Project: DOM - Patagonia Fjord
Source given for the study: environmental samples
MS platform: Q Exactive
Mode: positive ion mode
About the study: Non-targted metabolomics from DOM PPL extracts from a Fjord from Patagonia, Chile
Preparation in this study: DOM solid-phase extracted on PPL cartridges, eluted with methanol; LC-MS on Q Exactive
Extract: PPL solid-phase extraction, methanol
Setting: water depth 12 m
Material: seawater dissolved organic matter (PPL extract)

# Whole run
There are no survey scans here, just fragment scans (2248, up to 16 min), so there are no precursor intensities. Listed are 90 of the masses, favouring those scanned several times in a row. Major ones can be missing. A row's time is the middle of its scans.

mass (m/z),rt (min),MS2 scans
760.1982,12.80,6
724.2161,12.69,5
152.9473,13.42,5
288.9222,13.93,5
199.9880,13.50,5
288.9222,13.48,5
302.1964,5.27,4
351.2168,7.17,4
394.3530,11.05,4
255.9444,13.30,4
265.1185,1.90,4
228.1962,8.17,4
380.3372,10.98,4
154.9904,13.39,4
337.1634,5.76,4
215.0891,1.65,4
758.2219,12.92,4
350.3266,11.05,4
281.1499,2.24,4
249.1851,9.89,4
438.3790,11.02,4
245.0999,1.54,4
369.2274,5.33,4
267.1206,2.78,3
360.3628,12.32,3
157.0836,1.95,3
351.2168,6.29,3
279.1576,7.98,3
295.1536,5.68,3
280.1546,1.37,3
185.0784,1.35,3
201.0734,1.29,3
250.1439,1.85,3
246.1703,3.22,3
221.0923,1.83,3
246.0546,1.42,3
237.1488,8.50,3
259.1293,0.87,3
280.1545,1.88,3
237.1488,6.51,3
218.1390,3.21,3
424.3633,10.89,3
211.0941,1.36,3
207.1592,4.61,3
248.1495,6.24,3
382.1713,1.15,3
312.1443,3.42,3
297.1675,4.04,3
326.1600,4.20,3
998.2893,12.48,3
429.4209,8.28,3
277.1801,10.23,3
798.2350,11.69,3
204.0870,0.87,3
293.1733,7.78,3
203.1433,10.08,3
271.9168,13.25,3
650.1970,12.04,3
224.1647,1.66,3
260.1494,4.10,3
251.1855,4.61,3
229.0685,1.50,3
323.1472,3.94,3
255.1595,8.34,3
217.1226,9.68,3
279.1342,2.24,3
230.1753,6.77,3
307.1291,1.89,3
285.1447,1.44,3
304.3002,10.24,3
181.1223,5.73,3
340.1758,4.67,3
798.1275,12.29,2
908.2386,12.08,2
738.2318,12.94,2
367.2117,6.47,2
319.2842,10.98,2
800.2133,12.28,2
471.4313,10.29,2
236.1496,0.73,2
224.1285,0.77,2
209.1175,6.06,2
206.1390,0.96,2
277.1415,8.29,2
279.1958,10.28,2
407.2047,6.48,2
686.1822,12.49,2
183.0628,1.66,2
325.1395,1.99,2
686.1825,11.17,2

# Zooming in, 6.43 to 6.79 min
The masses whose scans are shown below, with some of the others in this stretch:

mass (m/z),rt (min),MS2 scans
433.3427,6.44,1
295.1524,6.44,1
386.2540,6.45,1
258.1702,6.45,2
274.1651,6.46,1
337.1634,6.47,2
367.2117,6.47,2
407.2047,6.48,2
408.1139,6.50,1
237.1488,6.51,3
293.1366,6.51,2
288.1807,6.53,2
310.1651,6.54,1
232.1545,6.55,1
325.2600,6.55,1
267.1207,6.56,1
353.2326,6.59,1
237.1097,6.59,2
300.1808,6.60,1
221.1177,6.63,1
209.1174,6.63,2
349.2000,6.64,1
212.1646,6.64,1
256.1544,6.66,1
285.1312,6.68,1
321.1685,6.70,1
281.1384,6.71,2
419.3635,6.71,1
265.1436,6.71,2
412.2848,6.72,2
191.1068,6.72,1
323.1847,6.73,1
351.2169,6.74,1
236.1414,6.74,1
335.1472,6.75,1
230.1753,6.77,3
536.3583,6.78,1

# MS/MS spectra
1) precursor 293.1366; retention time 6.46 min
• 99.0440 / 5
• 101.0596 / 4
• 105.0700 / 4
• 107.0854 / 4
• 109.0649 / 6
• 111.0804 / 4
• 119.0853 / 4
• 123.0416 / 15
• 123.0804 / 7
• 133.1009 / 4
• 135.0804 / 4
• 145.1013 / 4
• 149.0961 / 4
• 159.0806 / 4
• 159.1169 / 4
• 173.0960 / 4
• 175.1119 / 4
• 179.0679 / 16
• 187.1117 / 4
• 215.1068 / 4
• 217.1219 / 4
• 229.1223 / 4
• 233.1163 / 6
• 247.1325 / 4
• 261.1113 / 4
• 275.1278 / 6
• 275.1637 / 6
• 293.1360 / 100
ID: Best ion formula, uncertain: C14H22NaO5+.
Peak assignments: 99.0440: C5H7O2+ | 101.0596: C5H9O2+ | 105.0700: C8H9+ | 107.0854: C8H11+ | 109.0649: C7H9O+ | 111.0804: C7H11O+ | 119.0853: C9H11+ | 123.0416: C5H8NaO2+ | 133.1009: C10H13+ | 135.0804: C9H11O+ | 145.1013: C11H13+ | 149.0961: C10H13O+ | 159.0806: C11H11O+ | 159.1169: C12H15+ | 173.0960: C12H13O+ | 175.1119: C12H15O+ | 179.0679: C8H12NaO3+ | 187.1117: C13H15O+ | 215.1068: C14H15O2+ | 217.1219: C14H17O2+ | 233.1163: C14H17O3+ | 293.1360: C14H22NaO5+ precursor

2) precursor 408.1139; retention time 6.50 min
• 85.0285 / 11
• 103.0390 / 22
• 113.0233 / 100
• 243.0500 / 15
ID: Ion formula C15H22NO12+; adduct and structure open.
Peak assignments: 85.0285: C4H5O2+ | 103.0390: C4H7O3+ | 113.0233: C5H5O3+ | 243.0500: C10H11O7+

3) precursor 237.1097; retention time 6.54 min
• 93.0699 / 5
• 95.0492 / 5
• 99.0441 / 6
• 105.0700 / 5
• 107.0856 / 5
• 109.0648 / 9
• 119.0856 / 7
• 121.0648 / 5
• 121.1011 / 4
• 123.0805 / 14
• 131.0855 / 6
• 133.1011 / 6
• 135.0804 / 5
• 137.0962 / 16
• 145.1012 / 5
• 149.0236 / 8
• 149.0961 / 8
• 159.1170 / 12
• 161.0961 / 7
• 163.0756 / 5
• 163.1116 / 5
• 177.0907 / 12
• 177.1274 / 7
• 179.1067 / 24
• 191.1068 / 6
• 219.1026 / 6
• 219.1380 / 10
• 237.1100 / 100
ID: Best ion formula, uncertain: C11H18NaO4+.
Peak assignments: 93.0699: C7H9+ | 95.0492: C6H7O+ | 99.0441: C5H7O2+ | 105.0700: C8H9+ | 107.0856: C8H11+ | 109.0648: C7H9O+ | 119.0856: C9H11+ | 121.0648: C8H9O+ | 131.0855: C10H11+ | 133.1011: C10H13+ | 135.0804: C9H11O+ | 137.0962: C9H13O+ | 145.1012: C11H13+ | 149.0961: C10H13O+ | 161.0961: C11H13O+ | 163.0756: C10H11O2+ | 163.1116: C11H15O+ | 177.0907: C11H13O2+ | 179.1067: C11H15O2+ | 237.1100: C11H18NaO4+ precursor

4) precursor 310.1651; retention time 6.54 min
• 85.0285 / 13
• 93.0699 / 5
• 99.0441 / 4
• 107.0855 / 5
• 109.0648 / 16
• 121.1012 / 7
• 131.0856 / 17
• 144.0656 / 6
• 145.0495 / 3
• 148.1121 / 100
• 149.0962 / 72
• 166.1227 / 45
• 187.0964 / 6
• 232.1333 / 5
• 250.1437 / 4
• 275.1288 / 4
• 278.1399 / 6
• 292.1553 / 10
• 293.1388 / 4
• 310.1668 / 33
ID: Ion formula C16H24NO5+; adduct and structure open.
Peak assignments: 85.0285: C4H5O2+ | 93.0699: C7H9+ | 107.0855: C8H11+ | 109.0648: C7H9O+ | 131.0856: C10H11+ | 144.0656: C6H10NO3+ | 148.1121: C10H14N+ | 149.0962: C10H13O+ | 166.1227: C10H16NO+ | 187.0964: C9H15O4+ | 232.1333: C14H18NO2+ (loss of C2H6O3) | 292.1553: C16H22NO4+ (loss of H2O) | 293.1388: C16H21O5+ (loss of NH3) | 310.1668: C16H24NO5+ precursor

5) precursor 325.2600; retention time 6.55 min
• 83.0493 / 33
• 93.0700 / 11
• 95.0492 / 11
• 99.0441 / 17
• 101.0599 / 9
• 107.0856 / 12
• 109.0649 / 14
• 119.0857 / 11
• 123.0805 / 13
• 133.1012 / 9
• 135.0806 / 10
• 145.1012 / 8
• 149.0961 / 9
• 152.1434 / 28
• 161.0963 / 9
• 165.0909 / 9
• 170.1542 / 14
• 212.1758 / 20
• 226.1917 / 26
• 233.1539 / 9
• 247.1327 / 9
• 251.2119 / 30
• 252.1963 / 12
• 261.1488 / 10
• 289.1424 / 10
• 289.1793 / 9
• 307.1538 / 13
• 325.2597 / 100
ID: Small ions: 170.1542 C10H20NO+, 152.1434 C10H18N+, 145.1012 C11H13+, 133.1012 C10H13+, 119.0857 C9H11+, 109.0649 C7H9O+, 107.0856 C8H11+, 101.0599 C5H9O2+, 99.0441 C5H7O2+, 95.0492 C6H7O+, 93.0700 C7H9+, 83.0493 C5H7O+. Candidate ion formulas, none certain: C17H33N4O2+, score 0.38.

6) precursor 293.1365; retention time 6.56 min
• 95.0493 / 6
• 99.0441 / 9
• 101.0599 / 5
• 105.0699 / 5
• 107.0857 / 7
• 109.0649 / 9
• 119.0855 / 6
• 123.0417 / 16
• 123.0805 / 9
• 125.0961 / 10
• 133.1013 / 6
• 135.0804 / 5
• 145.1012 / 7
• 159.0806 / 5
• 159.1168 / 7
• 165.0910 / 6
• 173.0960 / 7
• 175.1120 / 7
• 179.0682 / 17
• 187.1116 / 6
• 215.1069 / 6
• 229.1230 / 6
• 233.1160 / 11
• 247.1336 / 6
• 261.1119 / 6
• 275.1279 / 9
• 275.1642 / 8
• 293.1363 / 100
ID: Best ion formula, uncertain: C14H22NaO5+.
Peak assignments: 95.0493: C6H7O+ | 99.0441: C5H7O2+ | 101.0599: C5H9O2+ | 105.0699: C8H9+ | 107.0857: C8H11+ | 109.0649: C7H9O+ | 119.0855: C9H11+ | 123.0417: C5H8NaO2+ | 125.0961: C8H13O+ | 133.1013: C10H13+ | 135.0804: C9H11O+ | 145.1012: C11H13+ | 159.0806: C11H11O+ | 159.1168: C12H15+ | 165.0910: C10H13O2+ | 173.0960: C12H13O+ | 175.1120: C12H15O+ | 179.0682: C8H12NaO3+ | 187.1116: C13H15O+ | 215.1069: C14H15O2+ | 293.1363: C14H22NaO5+ precursor

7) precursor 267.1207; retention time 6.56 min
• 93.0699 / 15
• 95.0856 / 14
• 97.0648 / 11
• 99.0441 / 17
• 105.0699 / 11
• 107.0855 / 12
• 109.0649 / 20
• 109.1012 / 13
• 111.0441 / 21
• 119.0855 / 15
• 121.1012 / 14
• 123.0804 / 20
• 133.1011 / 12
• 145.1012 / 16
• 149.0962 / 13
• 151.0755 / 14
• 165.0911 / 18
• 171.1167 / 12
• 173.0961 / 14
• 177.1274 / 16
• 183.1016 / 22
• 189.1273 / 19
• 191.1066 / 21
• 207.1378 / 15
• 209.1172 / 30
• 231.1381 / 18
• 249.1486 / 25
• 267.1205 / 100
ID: Ion C12H20NaO5+, likely [M+Na]+ of C12H20O5; structure open.
Peak assignments: 93.0699: C7H9+ | 95.0856: C7H11+ | 97.0648: C6H9O+ | 99.0441: C5H7O2+ | 105.0699: C8H9+ | 107.0855: C8H11+ | 109.0649: C7H9O+ | 109.1012: C8H13+ | 111.0441: C6H7O2+ | 119.0855: C9H11+ | 133.1011: C10H13+ | 145.1012: C11H13+ | 149.0962: C10H13O+ | 151.0755: C9H11O2+ | 165.0911: C10H13O2+ | 173.0961: C12H13O+ | 183.1016: C10H15O3+ (loss of C2H5NaO2) | 191.1066: C12H15O2+ | 209.1172: C12H17O3+ | 267.1205: C12H20NaO5+ precursor

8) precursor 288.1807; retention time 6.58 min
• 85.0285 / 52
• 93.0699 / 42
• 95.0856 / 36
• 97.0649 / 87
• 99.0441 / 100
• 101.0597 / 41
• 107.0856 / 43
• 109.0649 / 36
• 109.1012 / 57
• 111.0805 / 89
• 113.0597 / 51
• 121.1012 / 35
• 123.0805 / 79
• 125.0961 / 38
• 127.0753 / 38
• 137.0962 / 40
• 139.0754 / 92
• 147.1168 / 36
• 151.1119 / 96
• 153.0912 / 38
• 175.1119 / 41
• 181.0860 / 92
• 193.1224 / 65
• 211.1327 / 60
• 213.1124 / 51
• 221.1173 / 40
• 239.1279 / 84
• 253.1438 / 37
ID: Ion formula C14H26NO5+; adduct and structure open.
Peak assignments: 85.0285: C4H5O2+ | 93.0699: C7H9+ | 95.0856: C7H11+ | 97.0649: C6H9O+ | 99.0441: C5H7O2+ | 101.0597: C5H9O2+ | 107.0856: C8H11+ | 109.0649: C7H9O+ | 109.1012: C8H13+ | 111.0805: C7H11O+ | 113.0597: C6H9O2+ | 125.0961: C8H13O+ | 127.0753: C7H11O2+ | 137.0962: C9H13O+ | 139.0754: C8H11O2+ | 147.1168: C11H15+ | 151.1119: C10H15O+ | 153.0912: C9H13O2+ | 175.1119: C12H15O+ | 193.1224: C12H17O2+ | 211.1327: C12H19O3+ (loss of C2H7NO2) | 213.1124: C11H17O4+ (loss of C3H9NO) | 221.1173: C13H17O3+ | 239.1279: C13H19O4+ | 253.1438: C14H21O4+ (loss of H2O + NH3)

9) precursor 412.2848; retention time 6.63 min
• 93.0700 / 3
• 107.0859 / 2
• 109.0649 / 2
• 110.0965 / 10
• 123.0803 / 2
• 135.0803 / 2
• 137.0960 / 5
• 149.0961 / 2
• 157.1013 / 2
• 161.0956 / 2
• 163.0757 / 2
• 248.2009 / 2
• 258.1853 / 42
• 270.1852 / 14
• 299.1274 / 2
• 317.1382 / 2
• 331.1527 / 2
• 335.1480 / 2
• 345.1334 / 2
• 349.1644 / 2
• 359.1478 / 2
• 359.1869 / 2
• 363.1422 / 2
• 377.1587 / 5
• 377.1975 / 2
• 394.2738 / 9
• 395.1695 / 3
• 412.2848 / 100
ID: Ion formula C26H38NO3+; adduct and structure open.
Peak assignments: 93.0700: C7H9+ | 107.0859: C8H11+ | 109.0649: C7H9O+ | 110.0965: C7H12N+ | 135.0803: C9H11O+ | 137.0960: C9H13O+ | 149.0961: C10H13O+ | 163.0757: C10H11O2+ | 248.2009: C16H26NO+ | 258.1853: C17H24NO+ | 270.1852: C18H24NO+ | 394.2738: C26H36NO2+ (loss of H2O) | 412.2848: C26H38NO3+ precursor

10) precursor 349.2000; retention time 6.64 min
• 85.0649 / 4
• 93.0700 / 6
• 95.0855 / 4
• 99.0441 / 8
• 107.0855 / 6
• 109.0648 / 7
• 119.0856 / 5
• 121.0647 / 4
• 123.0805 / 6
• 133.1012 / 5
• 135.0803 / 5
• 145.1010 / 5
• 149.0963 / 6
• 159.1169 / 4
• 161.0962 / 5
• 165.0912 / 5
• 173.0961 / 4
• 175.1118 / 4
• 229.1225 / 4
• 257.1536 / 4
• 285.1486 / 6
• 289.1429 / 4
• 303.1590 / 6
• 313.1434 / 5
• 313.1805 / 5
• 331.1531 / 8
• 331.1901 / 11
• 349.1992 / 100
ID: Best ion formula, uncertain: C20H29O5+. This scan alone may not settle the call.
Peak assignments: 85.0649: C5H9O+ | 93.0700: C7H9+ | 95.0855: C7H11+ | 99.0441: C5H7O2+ | 107.0855: C8H11+ | 109.0648: C7H9O+ | 119.0856: C9H11+ | 121.0647: C8H9O+ | 133.1012: C10H13+ | 135.0803: C9H11O+ | 145.1010: C11H13+ | 149.0963: C10H13O+ | 159.1169: C12H15+ | 161.0962: C11H13O+ | 165.0912: C10H13O2+ | 173.0961: C12H13O+ | 175.1118: C12H15O+ | 229.1225: C15H17O2+ | 257.1536: C17H21O2+ (loss of C3H8O3) | 285.1486: C18H21O3+ | 289.1429: C17H21O4+ (loss of C3H8O) | 303.1590: C18H23O4+ (loss of C2H6O) | 313.1805: C20H25O3+ (loss of 2 H2O) | 331.1901: C20H27O4+ (loss of H2O) | 349.1992: C20H29O5+ precursor

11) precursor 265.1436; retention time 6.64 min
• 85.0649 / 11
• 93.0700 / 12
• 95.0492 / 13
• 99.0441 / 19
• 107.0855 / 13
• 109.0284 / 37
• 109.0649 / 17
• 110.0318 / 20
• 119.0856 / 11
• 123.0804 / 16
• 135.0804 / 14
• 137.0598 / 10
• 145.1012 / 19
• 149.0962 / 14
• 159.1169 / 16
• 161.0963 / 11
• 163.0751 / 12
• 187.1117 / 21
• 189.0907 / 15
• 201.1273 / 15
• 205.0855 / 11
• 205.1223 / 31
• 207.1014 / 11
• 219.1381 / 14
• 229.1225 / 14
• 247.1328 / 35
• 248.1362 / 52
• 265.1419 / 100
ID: Ion formula C15H21O4+; adduct and structure open.
Peak assignments: 85.0649: C5H9O+ | 93.0700: C7H9+ | 95.0492: C6H7O+ | 99.0441: C5H7O2+ | 107.0855: C8H11+ | 109.0284: C6H5O2+ | 109.0649: C7H9O+ | 119.0856: C9H11+ | 135.0804: C9H11O+ | 137.0598: C8H9O2+ | 145.1012: C11H13+ | 149.0962: C10H13O+ | 159.1169: C12H15+ | 161.0963: C11H13O+ | 163.0751: C10H11O2+ | 187.1117: C13H15O+ (loss of C2H6O3) | 189.0907: C12H13O2+ (loss of C3H8O2) | 201.1273: C14H17O+ (loss of CH2O2 + H2O) | 205.0855: C12H13O3+ (loss of C3H8O) | 205.1223: C13H17O2+ (loss of C2H4O2) | 207.1014: C12H15O3+ (loss of C3H6O) | 219.1381: C14H19O2+ (loss of CH2O2) | 229.1225: C15H17O2+ (loss of 2 H2O) | 247.1328: C15H19O3+ (loss of H2O) | 265.1419: C15H21O4+ precursor

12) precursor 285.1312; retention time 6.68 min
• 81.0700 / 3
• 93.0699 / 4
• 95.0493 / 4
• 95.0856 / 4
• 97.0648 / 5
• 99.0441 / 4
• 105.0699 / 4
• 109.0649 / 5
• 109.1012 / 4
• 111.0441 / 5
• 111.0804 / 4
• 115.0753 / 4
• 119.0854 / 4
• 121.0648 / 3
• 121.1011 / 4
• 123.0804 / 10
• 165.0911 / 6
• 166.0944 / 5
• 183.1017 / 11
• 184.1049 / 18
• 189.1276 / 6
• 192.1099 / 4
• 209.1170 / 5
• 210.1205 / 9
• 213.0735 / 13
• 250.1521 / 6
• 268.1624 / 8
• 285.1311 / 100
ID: Ion C12H22NaO6+, likely [M+Na]+ of C12H22O6; structure open. Another ion of the same compound would help confirm this.
Peak assignments: 81.0700: C6H9+ | 93.0699: C7H9+ | 95.0493: C6H7O+ | 95.0856: C7H11+ | 97.0648: C6H9O+ | 99.0441: C5H7O2+ | 105.0699: C8H9+ | 109.0649: C7H9O+ | 109.1012: C8H13+ | 111.0441: C6H7O2+ | 111.0804: C7H11O+ | 115.0753: C6H11O2+ | 119.0854: C9H11+ | 121.0648: C8H9O+ | 165.0911: C10H13O2+ | 183.1017: C10H15O3+ | 209.1170: C12H17O3+ | 213.0735: C8H14NaO5+ (loss of C4H8O) | 285.1311: C12H22NaO6+ precursor

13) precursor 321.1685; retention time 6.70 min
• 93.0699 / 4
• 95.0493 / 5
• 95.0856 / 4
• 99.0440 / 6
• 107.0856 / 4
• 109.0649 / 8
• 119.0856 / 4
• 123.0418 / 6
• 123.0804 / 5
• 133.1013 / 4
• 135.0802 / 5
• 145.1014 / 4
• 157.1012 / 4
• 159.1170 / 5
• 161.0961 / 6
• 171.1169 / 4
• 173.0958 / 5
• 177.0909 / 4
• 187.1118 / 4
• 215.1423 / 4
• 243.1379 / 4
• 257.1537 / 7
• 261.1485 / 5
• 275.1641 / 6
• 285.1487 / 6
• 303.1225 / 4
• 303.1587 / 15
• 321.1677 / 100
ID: Losses from the precursor: H2O to 303.1587. Small ions: 171.1169 C13H15+, 159.1170 C12H15+, 157.1012 C12H13+, 145.1014 C11H13+, 135.0802 C9H11O+, 133.1013 C10H13+, 119.0856 C9H11+, 109.0649 C7H9O+, 107.0856 C8H11+, 99.0440 C5H7O2+, 95.0856 C7H11+, 95.0493 C6H7O+, 93.0699 C7H9+.

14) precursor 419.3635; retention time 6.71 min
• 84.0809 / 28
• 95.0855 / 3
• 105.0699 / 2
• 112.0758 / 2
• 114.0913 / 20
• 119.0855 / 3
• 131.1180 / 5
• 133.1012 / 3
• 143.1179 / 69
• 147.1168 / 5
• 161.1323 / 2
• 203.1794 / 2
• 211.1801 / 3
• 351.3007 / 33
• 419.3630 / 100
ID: Ion C26H47N2O2+, likely [M+H]+ of C26H46N2O2; structure open.
Peak assignments: 84.0809: C5H10N+ | 114.0913: C6H12NO+ | 119.0855: C9H11+ | 131.1180: C6H15N2O+ | 143.1179: C7H15N2O+ | 147.1168: C11H15+ | 351.3007: C21H39N2O2+ (loss of C5H8) | 419.3630: C26H47N2O2+ precursor

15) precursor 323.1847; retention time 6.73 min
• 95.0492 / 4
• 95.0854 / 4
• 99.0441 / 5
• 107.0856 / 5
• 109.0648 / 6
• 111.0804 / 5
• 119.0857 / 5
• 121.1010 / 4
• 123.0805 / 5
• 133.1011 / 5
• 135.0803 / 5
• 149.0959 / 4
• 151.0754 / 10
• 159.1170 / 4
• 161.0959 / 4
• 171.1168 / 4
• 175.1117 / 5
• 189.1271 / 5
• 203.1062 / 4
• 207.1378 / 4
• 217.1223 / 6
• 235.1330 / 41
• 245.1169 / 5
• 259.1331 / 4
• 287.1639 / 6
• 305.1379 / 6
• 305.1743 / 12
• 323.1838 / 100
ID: Ion formula C18H27O5+; adduct and structure open.
Peak assignments: 95.0492: C6H7O+ | 95.0854: C7H11+ | 99.0441: C5H7O2+ | 107.0856: C8H11+ | 109.0648: C7H9O+ | 111.0804: C7H11O+ | 119.0857: C9H11+ | 133.1011: C10H13+ | 135.0803: C9H11O+ | 149.0959: C10H13O+ | 151.0754: C9H11O2+ | 159.1170: C12H15+ | 161.0959: C11H13O+ | 171.1168: C13H15+ | 175.1117: C12H15O+ | 189.1271: C13H17O+ | 203.1062: C13H15O2+ | 207.1378: C13H19O2+ | 217.1223: C14H17O2+ | 235.1330: C14H19O3+ (loss of C4H8O2) | 245.1169: C15H17O3+ | 259.1331: C16H19O3+ | 287.1639: C18H23O3+ (loss of 2 H2O) | 305.1743: C18H25O4+ (loss of H2O) | 323.1838: C18H27O5+ precursor

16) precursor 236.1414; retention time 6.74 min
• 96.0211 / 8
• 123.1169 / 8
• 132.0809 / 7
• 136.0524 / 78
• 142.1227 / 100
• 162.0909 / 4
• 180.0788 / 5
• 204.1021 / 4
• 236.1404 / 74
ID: Best ion formula, uncertain: C12H23KNO+. Another ion of the same compound would help confirm this.
Peak assignments: 96.0211: C3H7KN+ | 123.1169: C9H15+ | 136.0524: C6H11KN+ | 142.1227: C8H16NO+ (loss of C4H7K) | 180.0788: C8H15KNO+ (loss of C4H8) | 236.1404: C12H23KNO+ precursor

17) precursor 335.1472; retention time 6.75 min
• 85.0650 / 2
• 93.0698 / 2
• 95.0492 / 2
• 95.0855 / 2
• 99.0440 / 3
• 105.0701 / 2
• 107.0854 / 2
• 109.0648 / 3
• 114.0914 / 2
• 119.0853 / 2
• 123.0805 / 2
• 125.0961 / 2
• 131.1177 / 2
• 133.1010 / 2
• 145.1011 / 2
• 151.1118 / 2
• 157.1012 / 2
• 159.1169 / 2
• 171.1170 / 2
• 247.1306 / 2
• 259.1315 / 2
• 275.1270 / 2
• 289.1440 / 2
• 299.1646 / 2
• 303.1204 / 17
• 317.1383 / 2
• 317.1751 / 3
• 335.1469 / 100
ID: Ion C16H24NaO6+, likely [M+Na]+ of C16H24O6; structure open.
Peak assignments: 85.0650: C5H9O+ | 93.0698: C7H9+ | 95.0492: C6H7O+ | 95.0855: C7H11+ | 99.0440: C5H7O2+ | 105.0701: C8H9+ | 107.0854: C8H11+ | 109.0648: C7H9O+ | 119.0853: C9H11+ | 125.0961: C8H13O+ | 133.1010: C10H13+ | 145.1011: C11H13+ | 151.1118: C10H15O+ | 157.1012: C12H13+ | 159.1169: C12H15+ | 171.1170: C13H15+ | 247.1306: C13H20NaO3+ (loss of C3H4O3) | 275.1270: C16H19O4+ | 303.1204: C15H20NaO5+ (loss of CH4O) | 335.1469: C16H24NaO6+ precursor

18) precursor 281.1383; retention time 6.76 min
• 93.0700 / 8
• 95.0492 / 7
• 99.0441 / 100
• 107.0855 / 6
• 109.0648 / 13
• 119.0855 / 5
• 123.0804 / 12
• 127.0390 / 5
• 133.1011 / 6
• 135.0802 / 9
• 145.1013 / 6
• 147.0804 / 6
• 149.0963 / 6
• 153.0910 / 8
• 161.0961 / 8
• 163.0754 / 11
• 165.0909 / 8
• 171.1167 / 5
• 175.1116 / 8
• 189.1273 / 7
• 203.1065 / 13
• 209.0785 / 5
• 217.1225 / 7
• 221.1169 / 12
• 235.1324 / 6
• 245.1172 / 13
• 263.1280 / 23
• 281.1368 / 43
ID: Ion formula C15H21O5+; adduct and structure open.
Ranked candidates for C15H20O5 [M+H]+: Phaseic acid, CC(C=CC1(O)C2(C)COC1(C)CC(=O)C2)=CC(=O)O 0.12 | not listed 0.88
Peak assignments: 93.0700: C7H9+ | 95.0492: C6H7O+ | 99.0441: C5H7O2+ | 107.0855: C8H11+ | 109.0648: C7H9O+ | 119.0855: C9H11+ | 127.0390: C6H7O3+ | 133.1011: C10H13+ | 135.0802: C9H11O+ | 145.1013: C11H13+ | 147.0804: C10H11O+ | 149.0963: C10H13O+ | 153.0910: C9H13O2+ | 161.0961: C11H13O+ | 163.0754: C10H11O2+ | 165.0909: C10H13O2+ | 171.1167: C13H15+ | 175.1116: C12H15O+ | 189.1273: C13H17O+ (loss of C2H4O4) | 203.1065: C13H15O2+ (loss of C2H6O3) | 217.1225: C14H17O2+ (loss of CH2O2 + H2O) | 221.1169: C13H17O3+ (loss of C2H4O2) | 235.1324: C14H19O3+ (loss of CH2O2) | 245.1172: C15H17O3+ (loss of 2 H2O) | 263.1280: C15H19O4+ (loss of H2O) | 281.1368: C15H21O5+ precursor

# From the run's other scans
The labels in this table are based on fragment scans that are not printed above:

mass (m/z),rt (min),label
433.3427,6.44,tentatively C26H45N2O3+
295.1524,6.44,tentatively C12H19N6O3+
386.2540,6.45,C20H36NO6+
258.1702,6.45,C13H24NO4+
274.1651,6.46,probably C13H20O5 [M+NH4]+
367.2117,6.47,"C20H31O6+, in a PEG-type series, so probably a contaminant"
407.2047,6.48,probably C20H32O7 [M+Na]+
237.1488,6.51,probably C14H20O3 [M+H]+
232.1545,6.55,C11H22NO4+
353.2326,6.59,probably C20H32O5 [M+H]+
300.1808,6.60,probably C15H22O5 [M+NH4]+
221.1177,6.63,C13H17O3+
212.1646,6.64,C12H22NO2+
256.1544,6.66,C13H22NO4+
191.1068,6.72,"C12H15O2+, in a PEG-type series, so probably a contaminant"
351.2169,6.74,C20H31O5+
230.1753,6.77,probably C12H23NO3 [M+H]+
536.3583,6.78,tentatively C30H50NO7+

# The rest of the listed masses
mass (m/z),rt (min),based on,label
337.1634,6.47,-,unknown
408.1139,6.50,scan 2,C15H22NO12+
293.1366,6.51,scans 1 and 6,tentatively C14H22NaO5+
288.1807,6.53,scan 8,C14H26NO5+
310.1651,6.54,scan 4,C16H24NO5+
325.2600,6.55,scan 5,unknown
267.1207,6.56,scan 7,probably C12H20O5 [M+Na]+
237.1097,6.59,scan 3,tentatively C11H18NaO4+
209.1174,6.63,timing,probably [M+H-2H2O]+ of the molecule that gives 267.1207 (C12H20O5)
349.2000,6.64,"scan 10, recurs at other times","tentatively C20H29O5+ (perhaps background, or a peak's tail)"
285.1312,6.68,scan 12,probably C12H22O6 [M+Na]+
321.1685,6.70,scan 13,unknown
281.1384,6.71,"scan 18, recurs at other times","C15H21O5+ (perhaps background, or a peak's tail)"
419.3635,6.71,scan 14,probably C26H46N2O2 [M+H]+
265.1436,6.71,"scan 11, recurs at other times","C15H21O4+ (perhaps background, or a peak's tail)"
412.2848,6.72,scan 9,C26H38NO3+
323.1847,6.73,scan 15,"C18H27O5+, in a PEG-type series, so probably a contaminant"
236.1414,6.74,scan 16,tentatively C12H23KNO+
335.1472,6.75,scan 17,probably C16H24O6 [M+Na]+

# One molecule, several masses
- At 6.56 min, 2 masses probably come from one molecule, C12H20O5: 267.1207 [M+Na]+ and 209.1174 [M+H-2H2O]+.